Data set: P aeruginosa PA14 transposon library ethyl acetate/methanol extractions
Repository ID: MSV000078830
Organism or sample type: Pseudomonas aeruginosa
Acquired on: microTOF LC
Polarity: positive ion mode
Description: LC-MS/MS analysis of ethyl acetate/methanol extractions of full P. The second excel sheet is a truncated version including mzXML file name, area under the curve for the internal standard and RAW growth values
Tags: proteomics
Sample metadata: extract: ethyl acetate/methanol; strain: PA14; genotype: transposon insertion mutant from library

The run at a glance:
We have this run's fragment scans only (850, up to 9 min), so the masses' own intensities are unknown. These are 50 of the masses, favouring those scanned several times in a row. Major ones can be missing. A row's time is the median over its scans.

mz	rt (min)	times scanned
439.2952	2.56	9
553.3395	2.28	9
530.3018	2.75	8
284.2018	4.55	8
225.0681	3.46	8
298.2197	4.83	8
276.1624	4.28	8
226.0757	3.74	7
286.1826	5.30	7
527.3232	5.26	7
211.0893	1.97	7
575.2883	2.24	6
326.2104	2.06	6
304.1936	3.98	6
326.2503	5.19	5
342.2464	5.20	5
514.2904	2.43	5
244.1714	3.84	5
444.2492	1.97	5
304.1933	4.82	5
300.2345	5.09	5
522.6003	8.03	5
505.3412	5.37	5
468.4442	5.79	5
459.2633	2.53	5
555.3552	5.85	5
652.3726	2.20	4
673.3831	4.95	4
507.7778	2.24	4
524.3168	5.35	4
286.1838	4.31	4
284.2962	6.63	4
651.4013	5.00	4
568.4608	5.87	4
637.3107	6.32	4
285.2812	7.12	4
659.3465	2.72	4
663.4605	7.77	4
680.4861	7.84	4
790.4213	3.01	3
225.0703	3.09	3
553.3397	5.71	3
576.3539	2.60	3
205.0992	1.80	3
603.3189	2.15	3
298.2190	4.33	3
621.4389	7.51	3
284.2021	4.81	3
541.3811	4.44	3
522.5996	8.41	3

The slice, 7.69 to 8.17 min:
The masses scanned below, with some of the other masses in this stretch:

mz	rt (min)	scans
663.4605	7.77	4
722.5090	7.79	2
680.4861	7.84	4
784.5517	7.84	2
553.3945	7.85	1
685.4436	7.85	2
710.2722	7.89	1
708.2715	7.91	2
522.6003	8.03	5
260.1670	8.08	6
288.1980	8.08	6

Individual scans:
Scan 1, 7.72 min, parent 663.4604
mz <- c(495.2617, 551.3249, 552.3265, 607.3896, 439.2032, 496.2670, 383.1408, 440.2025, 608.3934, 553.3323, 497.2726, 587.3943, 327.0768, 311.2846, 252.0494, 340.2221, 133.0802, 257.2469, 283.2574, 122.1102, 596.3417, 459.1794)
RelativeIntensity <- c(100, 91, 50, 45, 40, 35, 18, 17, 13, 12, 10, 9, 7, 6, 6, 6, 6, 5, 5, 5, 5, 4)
Likely Tris(2,4-di-tert-butylphenyl)phosphate, CC(C)(C)c1ccc(OP(=O)(Oc2ccc(C(C)(C)C)cc2C(C)(C)C)Oc2ccc(C(C)(C)C)cc2C(C)(C)C)c(C(C)(C)C)c1 (C42H63O4P, [M+H]+). Likely class: Organic phosphoric acids and derivatives.
Ranked candidates for C42H63O4P [M+H]+:
  Tris(2,4-di-tert-butylphenyl)phosphate, CC(C)(C)c1ccc(OP(=O)(Oc2ccc(C(C)(C)C)cc2C(C)(C)C)Oc2ccc(C(C)(C)C)cc2C(C)(C)C)c(C(C)(C)C)c1, p=83%
  none of these, p=17%

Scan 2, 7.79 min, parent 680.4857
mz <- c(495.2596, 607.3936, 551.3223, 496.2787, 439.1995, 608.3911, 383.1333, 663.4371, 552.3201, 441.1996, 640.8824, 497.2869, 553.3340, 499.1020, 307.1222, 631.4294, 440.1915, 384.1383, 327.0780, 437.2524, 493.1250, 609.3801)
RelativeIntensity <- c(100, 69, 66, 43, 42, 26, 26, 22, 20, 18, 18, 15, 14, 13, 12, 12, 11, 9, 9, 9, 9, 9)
Appears at about the same time as scan 1, and together they fit one molecule, C42H63O4P, as [M+H]+ there and [M+NH4]+ here. So this ion is probably C42H67NO4P+.

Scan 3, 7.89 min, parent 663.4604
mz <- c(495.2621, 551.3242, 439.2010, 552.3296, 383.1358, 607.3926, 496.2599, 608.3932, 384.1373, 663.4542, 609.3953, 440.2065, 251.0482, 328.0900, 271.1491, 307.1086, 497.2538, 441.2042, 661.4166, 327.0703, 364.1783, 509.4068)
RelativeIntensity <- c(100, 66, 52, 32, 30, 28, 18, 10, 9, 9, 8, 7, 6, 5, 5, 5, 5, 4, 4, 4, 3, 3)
Losses from the precursor: C4H8 to 607.3926. Assigned product ions: 551.3242 C34H48O4P+, 495.2621 C30H40O4P+, 439.2010 C26H32O4P+. Likely Tris(2,4-di-tert-butylphenyl)phosphate, CC(C)(C)c1ccc(OP(=O)(Oc2ccc(C(C)(C)C)cc2C(C)(C)C)Oc2ccc(C(C)(C)C)cc2C(C)(C)C)c(C(C)(C)C)c1 (C42H63O4P, [M+H]+). Likely class: Organic phosphoric acids and derivatives.
Ranked candidates for C42H63O4P [M+H]+:
  Tris(2,4-di-tert-butylphenyl)phosphate, CC(C)(C)c1ccc(OP(=O)(Oc2ccc(C(C)(C)C)cc2C(C)(C)C)Oc2ccc(C(C)(C)C)cc2C(C)(C)C)c(C(C)(C)C)c1, p=83%
  none of these, p=17%

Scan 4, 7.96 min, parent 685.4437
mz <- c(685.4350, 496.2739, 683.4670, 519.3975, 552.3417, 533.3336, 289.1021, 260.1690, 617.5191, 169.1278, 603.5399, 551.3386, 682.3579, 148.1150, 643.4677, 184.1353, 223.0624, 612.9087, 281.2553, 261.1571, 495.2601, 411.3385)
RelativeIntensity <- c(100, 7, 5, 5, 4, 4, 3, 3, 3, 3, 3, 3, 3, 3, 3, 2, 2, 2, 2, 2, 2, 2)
Likely Tris(2,4-di-tert-butylphenyl)phosphate, CC(C)(C)c1ccc(OP(=O)(Oc2ccc(C(C)(C)C)cc2C(C)(C)C)Oc2ccc(C(C)(C)C)cc2C(C)(C)C)c(C(C)(C)C)c1 (C42H63O4P, [M+Na]+). Another ion of the same compound would help confirm this.

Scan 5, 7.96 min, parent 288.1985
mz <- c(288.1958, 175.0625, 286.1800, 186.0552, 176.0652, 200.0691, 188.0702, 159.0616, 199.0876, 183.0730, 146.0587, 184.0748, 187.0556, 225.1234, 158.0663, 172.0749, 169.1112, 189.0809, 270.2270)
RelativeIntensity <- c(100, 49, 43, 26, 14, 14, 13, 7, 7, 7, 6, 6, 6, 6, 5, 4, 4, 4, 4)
Likely calcium adduct ion: CaC17H30N+.

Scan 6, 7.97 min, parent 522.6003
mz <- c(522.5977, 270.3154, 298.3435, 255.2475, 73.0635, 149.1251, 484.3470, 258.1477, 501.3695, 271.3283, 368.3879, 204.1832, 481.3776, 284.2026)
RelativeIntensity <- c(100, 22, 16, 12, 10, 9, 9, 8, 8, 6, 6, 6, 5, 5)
Best ion formula, uncertain: C36H76N+. A better scan would help confirm this.

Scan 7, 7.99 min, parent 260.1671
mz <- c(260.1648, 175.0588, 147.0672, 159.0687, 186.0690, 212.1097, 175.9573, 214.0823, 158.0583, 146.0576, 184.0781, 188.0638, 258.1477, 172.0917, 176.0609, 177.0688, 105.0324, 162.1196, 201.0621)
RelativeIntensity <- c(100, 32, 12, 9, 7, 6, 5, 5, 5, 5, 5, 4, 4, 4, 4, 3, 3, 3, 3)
Best ion formula, uncertain: C16H22NO2+. A better scan would help confirm this.

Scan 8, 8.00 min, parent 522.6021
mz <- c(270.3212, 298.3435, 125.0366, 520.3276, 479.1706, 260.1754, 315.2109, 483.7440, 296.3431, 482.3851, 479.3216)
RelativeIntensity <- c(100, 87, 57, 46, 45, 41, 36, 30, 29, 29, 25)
Best ion formula, uncertain: C36H76N+. A better scan would help confirm this.

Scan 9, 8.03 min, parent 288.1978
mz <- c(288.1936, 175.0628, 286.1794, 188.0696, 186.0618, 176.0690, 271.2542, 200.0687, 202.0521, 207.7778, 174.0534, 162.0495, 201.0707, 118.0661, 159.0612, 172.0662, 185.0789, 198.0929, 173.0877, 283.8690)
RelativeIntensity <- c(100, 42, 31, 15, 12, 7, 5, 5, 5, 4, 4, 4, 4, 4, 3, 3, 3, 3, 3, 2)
Best ion formula, uncertain: C18H26NO2+. A better scan would help confirm this.

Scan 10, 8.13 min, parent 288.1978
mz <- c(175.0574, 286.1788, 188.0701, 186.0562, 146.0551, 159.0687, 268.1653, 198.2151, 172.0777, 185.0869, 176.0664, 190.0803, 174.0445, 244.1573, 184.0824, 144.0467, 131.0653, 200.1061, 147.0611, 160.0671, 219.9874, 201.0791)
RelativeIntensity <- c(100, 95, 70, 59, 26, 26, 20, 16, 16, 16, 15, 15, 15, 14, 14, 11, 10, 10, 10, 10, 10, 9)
Best ion formula, uncertain: C18H26NO2+. A better scan would help confirm this.

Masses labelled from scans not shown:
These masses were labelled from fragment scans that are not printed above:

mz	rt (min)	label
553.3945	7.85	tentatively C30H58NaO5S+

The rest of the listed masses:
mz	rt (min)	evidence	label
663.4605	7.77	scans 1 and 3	likely Tris(2,4-di-tert-butylphenyl)phosphate, C42H63O4P [M+H]+, usually a lab contaminant
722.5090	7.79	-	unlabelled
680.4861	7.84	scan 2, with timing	probably [M+NH4]+ of the molecule that gives 663.4605 (likely Tris(2,4-di-tert-butylphenyl)phosphate), usually a lab contaminant
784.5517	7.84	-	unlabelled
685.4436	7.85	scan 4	likely Tris(2,4-di-tert-butylphenyl)phosphate, C42H63O4P [M+Na]+, usually a lab contaminant
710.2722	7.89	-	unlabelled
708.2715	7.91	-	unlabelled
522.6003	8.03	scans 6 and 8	tentatively C36H76N+
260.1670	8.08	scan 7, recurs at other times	tentatively C16H22NO2+ (perhaps background, or a peak's tail)
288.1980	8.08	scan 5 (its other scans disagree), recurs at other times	probably a calcium adduct ion (perhaps background, or a peak's tail)

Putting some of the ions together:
- At 7.77 min, 2 masses probably come from one molecule, likely Tris(2,4-di-tert-butylphenyl)phosphate (C42H63O4P), usually a lab contaminant: 663.4605 [M+H]+ and 680.4861 [M+NH4]+.